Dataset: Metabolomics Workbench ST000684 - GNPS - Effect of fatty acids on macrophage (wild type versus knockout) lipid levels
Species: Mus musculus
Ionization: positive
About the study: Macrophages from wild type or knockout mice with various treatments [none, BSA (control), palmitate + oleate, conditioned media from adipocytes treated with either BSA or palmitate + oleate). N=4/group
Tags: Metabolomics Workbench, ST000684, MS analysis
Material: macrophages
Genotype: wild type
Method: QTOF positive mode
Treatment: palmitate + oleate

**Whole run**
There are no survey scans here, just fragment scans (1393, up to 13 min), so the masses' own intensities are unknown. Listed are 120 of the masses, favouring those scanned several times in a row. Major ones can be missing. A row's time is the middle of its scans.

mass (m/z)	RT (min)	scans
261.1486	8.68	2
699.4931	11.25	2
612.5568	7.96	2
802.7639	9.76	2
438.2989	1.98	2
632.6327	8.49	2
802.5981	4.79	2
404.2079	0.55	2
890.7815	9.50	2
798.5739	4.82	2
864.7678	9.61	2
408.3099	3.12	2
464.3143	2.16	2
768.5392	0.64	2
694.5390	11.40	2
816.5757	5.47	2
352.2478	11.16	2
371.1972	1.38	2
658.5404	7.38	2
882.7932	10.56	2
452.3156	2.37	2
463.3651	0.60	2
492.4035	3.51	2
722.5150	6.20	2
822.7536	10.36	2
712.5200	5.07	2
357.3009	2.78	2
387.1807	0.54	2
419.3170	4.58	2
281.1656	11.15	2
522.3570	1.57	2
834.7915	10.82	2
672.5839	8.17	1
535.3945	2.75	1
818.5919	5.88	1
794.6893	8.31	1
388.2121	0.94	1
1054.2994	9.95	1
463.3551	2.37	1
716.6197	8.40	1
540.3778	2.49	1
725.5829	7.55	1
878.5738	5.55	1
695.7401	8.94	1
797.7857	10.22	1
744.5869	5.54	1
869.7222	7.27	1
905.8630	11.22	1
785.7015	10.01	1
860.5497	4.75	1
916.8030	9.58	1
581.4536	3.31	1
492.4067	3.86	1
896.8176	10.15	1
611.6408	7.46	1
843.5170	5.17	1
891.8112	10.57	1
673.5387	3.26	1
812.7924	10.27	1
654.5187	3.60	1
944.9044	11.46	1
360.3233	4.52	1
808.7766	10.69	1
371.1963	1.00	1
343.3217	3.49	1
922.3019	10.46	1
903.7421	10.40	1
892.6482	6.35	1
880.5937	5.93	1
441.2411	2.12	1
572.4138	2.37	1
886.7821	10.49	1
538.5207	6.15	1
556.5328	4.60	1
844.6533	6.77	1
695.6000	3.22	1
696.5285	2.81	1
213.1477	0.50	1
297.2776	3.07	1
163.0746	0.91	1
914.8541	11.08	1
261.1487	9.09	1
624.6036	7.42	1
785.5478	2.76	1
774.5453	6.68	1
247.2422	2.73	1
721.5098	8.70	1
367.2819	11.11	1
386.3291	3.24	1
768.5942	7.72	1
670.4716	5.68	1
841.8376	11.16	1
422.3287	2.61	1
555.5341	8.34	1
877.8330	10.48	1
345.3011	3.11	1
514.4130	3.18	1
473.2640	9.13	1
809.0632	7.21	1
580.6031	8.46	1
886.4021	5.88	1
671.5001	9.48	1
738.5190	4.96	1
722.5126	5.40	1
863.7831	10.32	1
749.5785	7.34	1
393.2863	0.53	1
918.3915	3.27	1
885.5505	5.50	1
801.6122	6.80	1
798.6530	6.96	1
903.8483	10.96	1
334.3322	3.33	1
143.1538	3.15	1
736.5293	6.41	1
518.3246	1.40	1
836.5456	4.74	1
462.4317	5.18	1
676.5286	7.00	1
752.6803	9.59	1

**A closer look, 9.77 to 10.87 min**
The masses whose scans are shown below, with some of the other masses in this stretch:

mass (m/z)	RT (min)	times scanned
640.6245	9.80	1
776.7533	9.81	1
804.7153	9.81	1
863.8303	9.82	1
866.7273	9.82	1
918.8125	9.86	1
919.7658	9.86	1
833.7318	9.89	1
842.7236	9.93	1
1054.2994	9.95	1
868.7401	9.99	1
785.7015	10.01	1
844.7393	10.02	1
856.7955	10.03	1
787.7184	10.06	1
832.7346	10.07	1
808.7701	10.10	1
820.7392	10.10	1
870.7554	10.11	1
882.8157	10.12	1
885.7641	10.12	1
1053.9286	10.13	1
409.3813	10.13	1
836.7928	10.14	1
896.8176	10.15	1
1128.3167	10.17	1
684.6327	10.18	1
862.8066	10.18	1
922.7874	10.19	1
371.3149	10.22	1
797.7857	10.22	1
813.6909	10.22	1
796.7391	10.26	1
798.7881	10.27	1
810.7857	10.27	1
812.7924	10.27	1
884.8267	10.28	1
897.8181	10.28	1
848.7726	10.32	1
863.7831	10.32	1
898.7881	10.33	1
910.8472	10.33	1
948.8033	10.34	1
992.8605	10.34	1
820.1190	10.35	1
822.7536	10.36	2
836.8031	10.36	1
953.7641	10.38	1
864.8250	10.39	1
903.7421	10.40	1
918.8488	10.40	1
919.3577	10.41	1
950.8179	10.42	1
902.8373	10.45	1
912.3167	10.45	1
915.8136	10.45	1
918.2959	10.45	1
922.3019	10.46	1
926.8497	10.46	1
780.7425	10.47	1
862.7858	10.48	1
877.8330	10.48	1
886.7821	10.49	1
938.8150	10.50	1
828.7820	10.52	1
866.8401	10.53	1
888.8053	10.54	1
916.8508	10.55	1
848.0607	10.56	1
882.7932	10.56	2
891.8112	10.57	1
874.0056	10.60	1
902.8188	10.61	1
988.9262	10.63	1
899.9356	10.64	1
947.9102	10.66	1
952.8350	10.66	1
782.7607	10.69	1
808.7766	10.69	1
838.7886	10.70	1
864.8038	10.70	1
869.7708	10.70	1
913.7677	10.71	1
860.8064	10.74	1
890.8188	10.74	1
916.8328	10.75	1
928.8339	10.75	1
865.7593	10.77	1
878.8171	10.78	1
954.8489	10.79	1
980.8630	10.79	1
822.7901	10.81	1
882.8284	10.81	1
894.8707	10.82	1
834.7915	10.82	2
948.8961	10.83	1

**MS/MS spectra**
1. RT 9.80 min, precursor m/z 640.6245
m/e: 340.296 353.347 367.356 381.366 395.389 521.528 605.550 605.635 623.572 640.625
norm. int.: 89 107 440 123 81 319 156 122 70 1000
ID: Best ion formula, uncertain: C40H82NO4+. This spectrum alone may not be enough to confirm it.
Peak assignments: 367.356 = C24H47O2+; 395.389 = C26H51O2+; 521.528 = C35H69O2+; 640.625 = C40H82NO4+ (precursor)

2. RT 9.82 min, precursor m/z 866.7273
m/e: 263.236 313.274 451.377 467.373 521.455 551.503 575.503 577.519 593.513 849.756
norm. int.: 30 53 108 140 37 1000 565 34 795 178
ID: Likely formula C55H92O6 ([M+NH4]+, ion C55H96NO6+). Class: Glycerolipids.
Peak assignments: 313.274 = C19H37O3+; 451.377 = C28H51O4+; 467.373 = C28H51O5+; 551.503 = C35H67O4+; 575.503 = C37H67O4+; 593.513 = C37H69O5+

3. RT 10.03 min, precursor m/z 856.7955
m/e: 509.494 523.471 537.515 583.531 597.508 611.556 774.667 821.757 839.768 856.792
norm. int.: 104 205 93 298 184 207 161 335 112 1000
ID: Precursor loses NH3 to 839.768, H2O + NH3 to 821.757. No confident formula. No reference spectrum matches.

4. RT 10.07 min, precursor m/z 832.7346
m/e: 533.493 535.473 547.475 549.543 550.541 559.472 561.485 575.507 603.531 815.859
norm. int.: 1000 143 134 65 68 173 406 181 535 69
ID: Best ion formula, uncertain: C52H98NO6+.
Peak assignments: 533.493 = C35H65O3+; 535.473 = C34H63O4+; 547.475 = C35H63O4+; 559.472 = C36H63O4+; 561.485 = C36H65O4+; 575.507 = C37H67O4+; 603.531 = C39H71O4+

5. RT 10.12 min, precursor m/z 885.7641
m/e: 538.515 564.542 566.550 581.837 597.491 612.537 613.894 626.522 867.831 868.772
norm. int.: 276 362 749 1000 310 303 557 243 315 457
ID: Best ion formula, uncertain: C55H101N2O6+. Another ion of the same compound would help confirm this.

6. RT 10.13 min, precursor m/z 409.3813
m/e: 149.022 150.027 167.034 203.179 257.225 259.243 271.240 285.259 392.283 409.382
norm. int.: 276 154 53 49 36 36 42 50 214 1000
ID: Best ion formula, uncertain: C30H49+. This spectrum alone may not be enough to confirm it.

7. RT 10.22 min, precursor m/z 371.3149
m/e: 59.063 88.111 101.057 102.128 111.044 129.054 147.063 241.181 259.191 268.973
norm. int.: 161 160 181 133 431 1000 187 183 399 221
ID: Low-mass fragments fit 102.128 C6H16N+, 88.111 C5H14N+. No confident formula. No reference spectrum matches.

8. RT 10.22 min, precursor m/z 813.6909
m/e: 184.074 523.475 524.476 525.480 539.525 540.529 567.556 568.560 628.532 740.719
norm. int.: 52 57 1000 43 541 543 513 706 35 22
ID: Best ion formula, uncertain: C47H94N2O6P+. This scan alone may not settle the call.
Peak assignments: 184.074 = C5H15NO4P+

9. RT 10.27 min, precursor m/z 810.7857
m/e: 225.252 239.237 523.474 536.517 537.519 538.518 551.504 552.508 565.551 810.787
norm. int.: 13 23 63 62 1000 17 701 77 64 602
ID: Best ion formula, uncertain: C51H102NO5+. The selected precursor is its M+2 isotope peak.

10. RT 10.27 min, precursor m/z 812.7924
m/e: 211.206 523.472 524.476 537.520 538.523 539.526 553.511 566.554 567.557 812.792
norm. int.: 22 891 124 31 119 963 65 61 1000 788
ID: Best ion formula, uncertain: C51H104NO5+. The selected precursor is its M+2 isotope peak.

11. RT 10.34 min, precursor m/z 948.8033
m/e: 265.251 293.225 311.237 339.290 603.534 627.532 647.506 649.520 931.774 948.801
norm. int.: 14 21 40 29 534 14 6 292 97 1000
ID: triacylglycerol; TG 58:8; C61H102O6; [M+NH4]+.
Peak assignments: 311.237 = C22H31O+; 339.290 = C21H39O3+; 603.534 = C39H71O4+; 649.520 = C43H69O4+; 931.774 = C61H103O6+ (loss of NH3); 948.801 = C61H106NO6+ (precursor)

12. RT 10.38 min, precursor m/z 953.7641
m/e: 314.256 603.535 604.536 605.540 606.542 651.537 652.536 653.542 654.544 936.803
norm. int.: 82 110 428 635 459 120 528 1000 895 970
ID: Appears at about the same time as scan 11, and together they fit one molecule, C61H102O6, as [M+NH4]+ there and [M+Na]+ here. The ion is then C61H102NaO6+.

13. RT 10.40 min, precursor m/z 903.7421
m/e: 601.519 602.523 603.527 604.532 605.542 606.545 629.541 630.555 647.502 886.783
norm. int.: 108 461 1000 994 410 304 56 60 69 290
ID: Composition C57H100NaO6+; not identified further. Another ion of the same compound would help confirm this.

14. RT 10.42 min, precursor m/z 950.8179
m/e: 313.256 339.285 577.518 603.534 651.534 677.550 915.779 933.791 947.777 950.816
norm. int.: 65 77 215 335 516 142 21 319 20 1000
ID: triacylglycerol; TG 58:7; C61H104O6; [M+NH4]+.
Peak assignments: 577.518 = C37H69O4+; 603.534 = C39H71O4+; 651.534 = C43H71O4+; 677.550 = C45H73O4+; 915.779 = C61H103O5+ (loss of H2O + NH3); 933.791 = C61H105O6+ (loss of NH3); 950.816 = C61H108NO6+ (precursor)

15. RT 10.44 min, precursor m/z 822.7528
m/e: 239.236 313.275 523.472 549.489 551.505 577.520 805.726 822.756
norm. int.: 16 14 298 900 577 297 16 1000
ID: triacylglycerol; TG 48:1; C51H96O6; [M+NH4]+.
Peak assignments: 523.472 = C33H63O4+; 549.489 = C35H65O4+; 551.505 = C35H67O4+; 577.520 = C37H69O4+; 822.756 = C51H100NO6+ (precursor)

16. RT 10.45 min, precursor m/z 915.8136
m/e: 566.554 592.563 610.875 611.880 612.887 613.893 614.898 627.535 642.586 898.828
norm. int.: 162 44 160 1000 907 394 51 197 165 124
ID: Best ion formula, uncertain: C57H107N2O6+. Another ion of the same compound would help confirm this. Some main peaks are unassigned, so the spectrum may be mixed.

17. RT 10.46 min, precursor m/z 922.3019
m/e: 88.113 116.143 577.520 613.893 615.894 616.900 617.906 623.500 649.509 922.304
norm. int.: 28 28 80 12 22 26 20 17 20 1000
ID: Low-mass fragments fit 116.143 C7H18N+, 88.113 C5H14N+. No confident formula. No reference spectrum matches.

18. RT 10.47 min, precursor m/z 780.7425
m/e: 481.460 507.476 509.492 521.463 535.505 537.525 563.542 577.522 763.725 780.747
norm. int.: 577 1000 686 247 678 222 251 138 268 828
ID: Likely formula C49H94O5 ([M+NH4]+, ion C49H98NO5+). Class: Glycerolipids.
Peak assignments: 481.460 = C31H61O3+; 507.476 = C33H63O3+; 509.492 = C33H65O3+; 535.505 = C35H67O3+; 537.525 = C35H69O3+; 563.542 = C37H71O3+; 780.747 = C49H98NO5+ (precursor)

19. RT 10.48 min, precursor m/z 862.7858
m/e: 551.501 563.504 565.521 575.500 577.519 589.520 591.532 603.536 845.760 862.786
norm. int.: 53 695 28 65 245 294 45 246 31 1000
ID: [M+NH4]+ of TG 51:2, C54H100O6 (rule-based lipid annotation). Sum composition; the individual chains are not resolved.
Peak assignments: 551.501 = C35H67O4+; 563.504 = C36H67O4+; 565.521 = C36H69O4+; 575.500 = C37H67O4+; 577.519 = C37H69O4+; 589.520 = C38H69O4+; 591.532 = C38H71O4+; 603.536 = C39H71O4+; 845.760 = C54H101O6+ (loss of NH3); 862.786 = C54H104NO6+ (precursor)

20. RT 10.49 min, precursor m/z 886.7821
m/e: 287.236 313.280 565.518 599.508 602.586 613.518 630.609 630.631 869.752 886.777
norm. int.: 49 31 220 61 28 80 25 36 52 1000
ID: Level 4: C56H104NO6+.
Peak assignments: 287.236 = C20H31O+; 565.518 = C36H69O4+; 602.586 = C40H76NO2+; 613.518 = C40H69O4+; 886.777 = C56H104NO6+ (precursor)

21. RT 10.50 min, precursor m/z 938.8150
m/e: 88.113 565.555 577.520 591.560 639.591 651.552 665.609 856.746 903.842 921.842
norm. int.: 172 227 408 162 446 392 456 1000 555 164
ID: Likely formula C60H104O6 ([M+NH4]+, ion C60H108NO6+).
Peak assignments: 565.555 = C37H73O3+; 577.520 = C37H69O4+; 639.591 = C40H79O5+; 651.552 = C40H75O6+; 665.609 = C42H81O5+; 856.746 = C55H100O6+•

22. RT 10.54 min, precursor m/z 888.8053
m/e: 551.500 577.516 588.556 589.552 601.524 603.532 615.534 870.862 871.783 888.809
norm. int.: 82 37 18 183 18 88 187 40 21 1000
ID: Lipid: TG 53:3 (C56H102O6, [M+NH4]+). Sum composition; the individual chains are not resolved.
Peak assignments: 551.500 = C35H67O4+; 577.516 = C37H69O4+; 588.556 = C35H74NO5+; 589.552 = C39H73O3+; 603.532 = C39H71O4+; 615.534 = C40H71O4+; 888.809 = C56H106NO6+ (precursor)

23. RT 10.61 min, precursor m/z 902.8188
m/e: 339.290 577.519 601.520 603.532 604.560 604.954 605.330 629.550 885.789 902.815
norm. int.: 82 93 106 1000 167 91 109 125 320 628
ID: triacylglycerol; TG 54:3; C57H104O6; [M+NH4]+. Only the total of carbons and double bonds is known.
Peak assignments: 339.290 = C21H39O3+; 577.519 = C37H69O4+; 601.520 = C39H69O4+; 603.532 = C39H71O4+; 629.550 = C41H73O4+; 885.789 = C57H105O6+ (loss of NH3); 902.815 = C57H108NO6+ (precursor)

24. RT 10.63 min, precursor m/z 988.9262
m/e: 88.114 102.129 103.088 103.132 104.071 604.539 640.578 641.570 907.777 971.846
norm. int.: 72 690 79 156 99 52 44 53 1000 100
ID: Best ion formula, uncertain: C63H122NO6+.

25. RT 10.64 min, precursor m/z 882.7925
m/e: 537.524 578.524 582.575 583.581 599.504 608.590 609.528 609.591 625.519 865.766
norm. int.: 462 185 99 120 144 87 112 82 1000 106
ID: Best ion formula, uncertain: C57H104NO5+.
Peak assignments: 537.524 = C35H69O3+; 583.581 = C41H75O+; 599.504 = C39H67O4+; 609.528 = C41H69O3+; 625.519 = C41H69O4+; 865.766 = C57H101O5+ (loss of NH3)

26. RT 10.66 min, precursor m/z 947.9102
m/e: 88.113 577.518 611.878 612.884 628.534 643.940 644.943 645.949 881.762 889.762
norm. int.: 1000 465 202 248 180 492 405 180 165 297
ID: Low-mass fragments fit 88.113 C5H14N+. No confident formula. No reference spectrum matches.

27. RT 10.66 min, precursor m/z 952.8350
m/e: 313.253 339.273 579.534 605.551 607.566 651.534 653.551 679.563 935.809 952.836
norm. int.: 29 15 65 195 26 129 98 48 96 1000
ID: [M+NH4]+ of TG 58:6, C61H106O6 (rule-based lipid annotation). Only the total of carbons and double bonds is known.
Peak assignments: 313.253 = C22H33O+; 579.534 = C37H71O4+; 605.551 = C39H73O4+; 607.566 = C39H75O4+; 651.534 = C43H71O4+; 653.551 = C43H73O4+; 679.563 = C45H75O4+; 935.809 = C61H107O6+ (loss of NH3); 952.836 = C61H110NO6+ (precursor)

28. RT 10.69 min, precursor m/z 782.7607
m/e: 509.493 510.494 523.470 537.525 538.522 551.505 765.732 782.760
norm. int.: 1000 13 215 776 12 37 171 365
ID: Likely formula C49H96O5 ([M+NH4]+, ion C49H100NO5+). Class: Glycerolipids.
Peak assignments: 509.493 = C33H65O3+; 537.525 = C35H69O3+; 765.732 = C49H97O5+ (loss of NH3); 782.760 = C49H100NO5+ (precursor)

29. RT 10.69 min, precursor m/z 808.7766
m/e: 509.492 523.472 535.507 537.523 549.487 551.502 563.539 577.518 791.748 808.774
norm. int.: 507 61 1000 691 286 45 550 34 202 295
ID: Likely formula C51H98O5 ([M+NH4]+, ion C51H102NO5+). Class: Glycerolipids.
Peak assignments: 509.492 = C33H65O3+; 523.472 = C33H63O4+; 535.507 = C35H67O3+; 537.523 = C35H69O3+; 551.502 = C35H67O4+; 563.539 = C37H71O3+; 791.748 = C51H99O5+ (loss of NH3); 808.774 = C51H102NO5+ (precursor)

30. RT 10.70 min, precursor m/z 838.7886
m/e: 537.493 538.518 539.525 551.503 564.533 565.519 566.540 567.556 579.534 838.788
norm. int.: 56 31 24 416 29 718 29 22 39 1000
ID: triacylglycerol; TG 49:0; C52H100O6; [M+NH4]+.
Peak assignments: 538.518 = C34H68NO3+; 551.503 = C35H67O4+; 564.533 = C36H70NO3+; 565.519 = C36H69O4+; 579.534 = C37H71O4+; 838.788 = C52H104NO6+ (precursor)

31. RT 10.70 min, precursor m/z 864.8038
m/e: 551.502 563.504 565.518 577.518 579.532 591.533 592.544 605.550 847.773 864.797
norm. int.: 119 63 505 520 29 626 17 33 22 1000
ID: Level 3: TG 51:1 | C54H102O6 | [M+NH4]+.
Peak assignments: 551.502 = C35H67O4+; 563.504 = C36H67O4+; 565.518 = C36H69O4+; 577.518 = C37H69O4+; 579.532 = C37H71O4+; 591.533 = C38H71O4+; 605.550 = C39H73O4+; 864.797 = C54H106NO6+ (precursor)

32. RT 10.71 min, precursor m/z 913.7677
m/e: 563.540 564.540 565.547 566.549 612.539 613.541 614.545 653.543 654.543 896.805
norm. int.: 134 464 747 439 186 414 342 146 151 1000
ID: Best ion formula, uncertain: C59H102NaO5+. Another ion of the same compound would help confirm this.

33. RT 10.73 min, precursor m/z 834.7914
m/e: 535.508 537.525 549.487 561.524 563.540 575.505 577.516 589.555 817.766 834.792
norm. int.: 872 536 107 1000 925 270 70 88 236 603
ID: Likely formula C53H100O5 ([M+NH4]+, ion C53H104NO5+). Class: Glycerolipids.
Peak assignments: 535.508 = C35H67O3+; 537.525 = C35H69O3+; 549.487 = C35H65O4+; 561.524 = C37H69O3+; 563.540 = C37H71O3+; 577.516 = C37H69O4+; 589.555 = C39H73O3+; 817.766 = C53H101O5+ (loss of NH3); 834.792 = C53H104NO5+ (precursor)

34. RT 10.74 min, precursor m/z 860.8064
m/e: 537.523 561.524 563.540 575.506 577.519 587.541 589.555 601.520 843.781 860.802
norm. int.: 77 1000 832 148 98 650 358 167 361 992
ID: Tentative: TG O-52:3 (C55H102O5, [M+NH4]+). Belongs to ether triacylglycerol.
Peak assignments: 561.524 = C37H69O3+; 563.540 = C37H71O3+; 575.506 = C37H67O4+; 587.541 = C39H71O3+; 860.802 = C55H106NO5+ (precursor)

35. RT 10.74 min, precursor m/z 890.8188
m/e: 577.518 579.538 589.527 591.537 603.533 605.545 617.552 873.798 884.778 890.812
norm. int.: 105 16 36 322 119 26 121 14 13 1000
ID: Lipid: TG 53:2 (C56H104O6, [M+NH4]+).
Peak assignments: 577.518 = C37H69O4+; 579.538 = C37H71O4+; 591.537 = C38H71O4+; 603.533 = C39H71O4+; 617.552 = C40H73O4+; 890.812 = C56H108NO6+ (precursor)

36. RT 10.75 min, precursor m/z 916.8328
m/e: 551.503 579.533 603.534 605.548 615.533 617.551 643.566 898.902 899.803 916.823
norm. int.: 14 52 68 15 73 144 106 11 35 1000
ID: triacylglycerol; TG 55:3; C58H106O6; [M+NH4]+.
Peak assignments: 551.503 = C35H67O4+; 579.533 = C37H71O4+; 603.534 = C39H71O4+; 605.548 = C39H73O4+; 615.533 = C40H71O4+; 617.551 = C40H73O4+; 643.566 = C42H75O4+; 899.803 = C58H107O6+ (loss of NH3); 916.823 = C58H110NO6+ (precursor)

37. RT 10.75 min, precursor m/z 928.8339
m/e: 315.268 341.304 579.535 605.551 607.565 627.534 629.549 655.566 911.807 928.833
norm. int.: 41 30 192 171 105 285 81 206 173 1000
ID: triacylglycerol; TG 56:4; C59H106O6; [M+NH4]+. Only the total of carbons and double bonds is known.
Peak assignments: 315.268 = C22H35O+; 341.304 = C21H41O3+; 579.535 = C37H71O4+; 605.551 = C39H73O4+; 607.565 = C39H75O4+; 627.534 = C41H71O4+; 629.549 = C41H73O4+; 655.566 = C43H75O4+; 911.807 = C59H107O6+ (loss of NH3); 928.833 = C59H110NO6+ (precursor)

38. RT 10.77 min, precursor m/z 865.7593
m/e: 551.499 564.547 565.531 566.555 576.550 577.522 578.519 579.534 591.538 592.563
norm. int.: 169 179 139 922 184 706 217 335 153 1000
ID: Appears at about the same time as scan 34, and together they fit one molecule, C55H102O5, as [M+NH4]+ there and [M+Na]+ here. The ion is then C55H102NaO5+.

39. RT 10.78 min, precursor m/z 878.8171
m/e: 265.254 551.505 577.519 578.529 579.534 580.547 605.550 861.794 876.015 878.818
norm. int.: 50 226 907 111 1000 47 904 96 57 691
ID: triacylglycerol; TG 52:1; C55H104O6; [M+NH4]+.
Peak assignments: 265.254 = C18H33O+; 551.505 = C35H67O4+; 577.519 = C37H69O4+; 579.534 = C37H71O4+; 605.550 = C39H73O4+; 861.794 = C55H105O6+ (loss of NH3); 878.818 = C55H108NO6+ (precursor)

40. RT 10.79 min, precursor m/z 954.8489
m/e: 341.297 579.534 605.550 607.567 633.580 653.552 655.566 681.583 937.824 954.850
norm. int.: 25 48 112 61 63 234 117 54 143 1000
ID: Level 3: TG 58:5 | C61H108O6 | [M+NH4]+.
Peak assignments: 579.534 = C37H71O4+; 605.550 = C39H73O4+; 607.567 = C39H75O4+; 633.580 = C41H77O4+; 653.552 = C43H73O4+; 655.566 = C43H75O4+; 681.583 = C45H77O4+; 937.824 = C61H109O6+ (loss of NH3); 954.850 = C61H112NO6+ (precursor)

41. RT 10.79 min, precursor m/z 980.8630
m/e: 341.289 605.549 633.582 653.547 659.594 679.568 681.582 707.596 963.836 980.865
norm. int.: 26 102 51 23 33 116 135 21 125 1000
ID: Level 3: TG 60:6 | C63H110O6 | [M+NH4]+.
Peak assignments: 605.549 = C39H73O4+; 633.582 = C41H77O4+; 653.547 = C43H73O4+; 659.594 = C43H79O4+; 679.568 = C45H75O4+; 681.582 = C45H77O4+; 707.596 = C47H79O4+; 963.836 = C63H111O6+ (loss of NH3); 980.865 = C63H114NO6+ (precursor)

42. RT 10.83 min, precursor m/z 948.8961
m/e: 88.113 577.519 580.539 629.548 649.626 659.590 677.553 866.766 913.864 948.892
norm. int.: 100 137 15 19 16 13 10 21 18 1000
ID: Composition C60H118NO6+; not identified further. Class: Glycerolipids.
Peak assignments: 577.519 = C37H69O4+; 913.864 = C60H113O5+ (loss of H2O + NH3); 948.892 = C60H118NO6+ (precursor)

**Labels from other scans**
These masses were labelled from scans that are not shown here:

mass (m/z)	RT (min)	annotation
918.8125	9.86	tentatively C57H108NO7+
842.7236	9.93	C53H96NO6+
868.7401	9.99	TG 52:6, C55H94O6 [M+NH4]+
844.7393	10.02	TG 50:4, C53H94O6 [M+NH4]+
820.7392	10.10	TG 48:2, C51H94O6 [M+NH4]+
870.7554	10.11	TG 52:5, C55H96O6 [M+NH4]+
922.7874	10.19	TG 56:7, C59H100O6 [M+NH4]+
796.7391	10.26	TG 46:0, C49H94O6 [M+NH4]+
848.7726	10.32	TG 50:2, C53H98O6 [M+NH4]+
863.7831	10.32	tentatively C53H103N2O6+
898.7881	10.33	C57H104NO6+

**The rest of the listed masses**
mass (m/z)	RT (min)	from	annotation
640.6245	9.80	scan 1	tentatively C40H82NO4+
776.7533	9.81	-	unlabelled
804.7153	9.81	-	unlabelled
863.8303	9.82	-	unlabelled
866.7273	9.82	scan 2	probably C55H92O6 [M+NH4]+
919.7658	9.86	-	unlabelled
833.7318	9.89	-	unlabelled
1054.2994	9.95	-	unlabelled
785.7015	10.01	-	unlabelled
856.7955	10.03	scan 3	unlabelled
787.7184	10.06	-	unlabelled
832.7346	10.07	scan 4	tentatively C52H98NO6+
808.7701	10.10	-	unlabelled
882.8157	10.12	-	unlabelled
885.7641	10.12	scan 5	tentatively C55H101N2O6+
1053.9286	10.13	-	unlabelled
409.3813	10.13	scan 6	tentatively C30H49+
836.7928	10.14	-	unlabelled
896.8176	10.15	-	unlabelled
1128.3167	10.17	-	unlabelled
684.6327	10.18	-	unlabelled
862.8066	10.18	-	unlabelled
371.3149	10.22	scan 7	unlabelled
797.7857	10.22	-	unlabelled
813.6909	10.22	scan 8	tentatively C47H94N2O6P+
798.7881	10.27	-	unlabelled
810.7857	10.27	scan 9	perhaps an isotope peak of C51H102NO5+
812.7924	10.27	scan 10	perhaps an isotope peak of C51H104NO5+
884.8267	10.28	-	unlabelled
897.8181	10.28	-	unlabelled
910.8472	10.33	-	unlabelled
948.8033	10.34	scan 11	TG 58:8, C61H102O6 [M+NH4]+
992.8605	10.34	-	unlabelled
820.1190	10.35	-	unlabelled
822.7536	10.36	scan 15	TG 48:1, C51H96O6 [M+NH4]+
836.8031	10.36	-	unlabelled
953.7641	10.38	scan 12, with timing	probably [M+Na]+ of the molecule that gives 948.8033 (TG 58:8)
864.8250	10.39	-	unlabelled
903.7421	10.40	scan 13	probably C57H100NaO6+
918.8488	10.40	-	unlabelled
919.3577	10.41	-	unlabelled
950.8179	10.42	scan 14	TG 58:7, C61H104O6 [M+NH4]+
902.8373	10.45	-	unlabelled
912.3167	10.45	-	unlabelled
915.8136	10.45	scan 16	tentatively C57H107N2O6+ (the spectrum may be mixed)
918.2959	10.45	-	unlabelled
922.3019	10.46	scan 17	unlabelled
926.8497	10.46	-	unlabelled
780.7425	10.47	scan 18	probably C49H94O5 [M+NH4]+
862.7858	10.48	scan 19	TG 51:2, C54H100O6 [M+NH4]+
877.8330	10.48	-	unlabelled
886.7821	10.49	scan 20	C56H104NO6+
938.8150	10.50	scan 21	probably C60H104O6 [M+NH4]+
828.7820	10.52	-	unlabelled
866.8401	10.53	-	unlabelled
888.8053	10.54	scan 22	TG 53:3, C56H102O6 [M+NH4]+
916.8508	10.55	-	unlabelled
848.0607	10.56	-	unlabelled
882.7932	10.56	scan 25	tentatively C57H104NO5+
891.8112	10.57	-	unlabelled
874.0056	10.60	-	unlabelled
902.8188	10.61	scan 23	TG 54:3, C57H104O6 [M+NH4]+
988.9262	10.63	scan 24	tentatively C63H122NO6+
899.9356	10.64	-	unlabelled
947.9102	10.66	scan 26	unlabelled
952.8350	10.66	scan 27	TG 58:6, C61H106O6 [M+NH4]+
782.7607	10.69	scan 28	probably C49H96O5 [M+NH4]+
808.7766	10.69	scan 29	probably C51H98O5 [M+NH4]+
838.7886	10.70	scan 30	TG 49:0, C52H100O6 [M+NH4]+
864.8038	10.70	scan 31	TG 51:1, C54H102O6 [M+NH4]+
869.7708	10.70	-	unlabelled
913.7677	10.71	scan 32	tentatively C59H102NaO5+
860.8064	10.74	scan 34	tentatively TG O-52:3 or an isomer, C55H102O5 [M+NH4]+
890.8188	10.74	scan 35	TG 53:2, C56H104O6 [M+NH4]+
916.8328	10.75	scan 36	TG 55:3, C58H106O6 [M+NH4]+
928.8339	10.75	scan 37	TG 56:4, C59H106O6 [M+NH4]+
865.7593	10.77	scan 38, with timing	probably [M+Na]+ of the molecule that gives 860.8064 (tentatively TG O-52:3 or an isomer)
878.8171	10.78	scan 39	TG 52:1, C55H104O6 [M+NH4]+
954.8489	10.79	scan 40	TG 58:5, C61H108O6 [M+NH4]+
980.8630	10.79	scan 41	TG 60:6, C63H110O6 [M+NH4]+
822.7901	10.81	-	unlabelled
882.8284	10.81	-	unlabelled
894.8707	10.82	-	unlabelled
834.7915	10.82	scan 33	probably C53H100O5 [M+NH4]+
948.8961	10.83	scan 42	C60H118NO6+

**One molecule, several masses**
- At 10.34 min, 2 masses probably come from one molecule, TG 58:8 (C61H102O6): 948.8033 [M+NH4]+ and 953.7641 [M+Na]+.
- At 10.74 min, 2 masses probably come from one molecule, tentatively TG O-52:3 or an isomer (C55H102O5): 860.8064 [M+NH4]+ and 865.7593 [M+Na]+.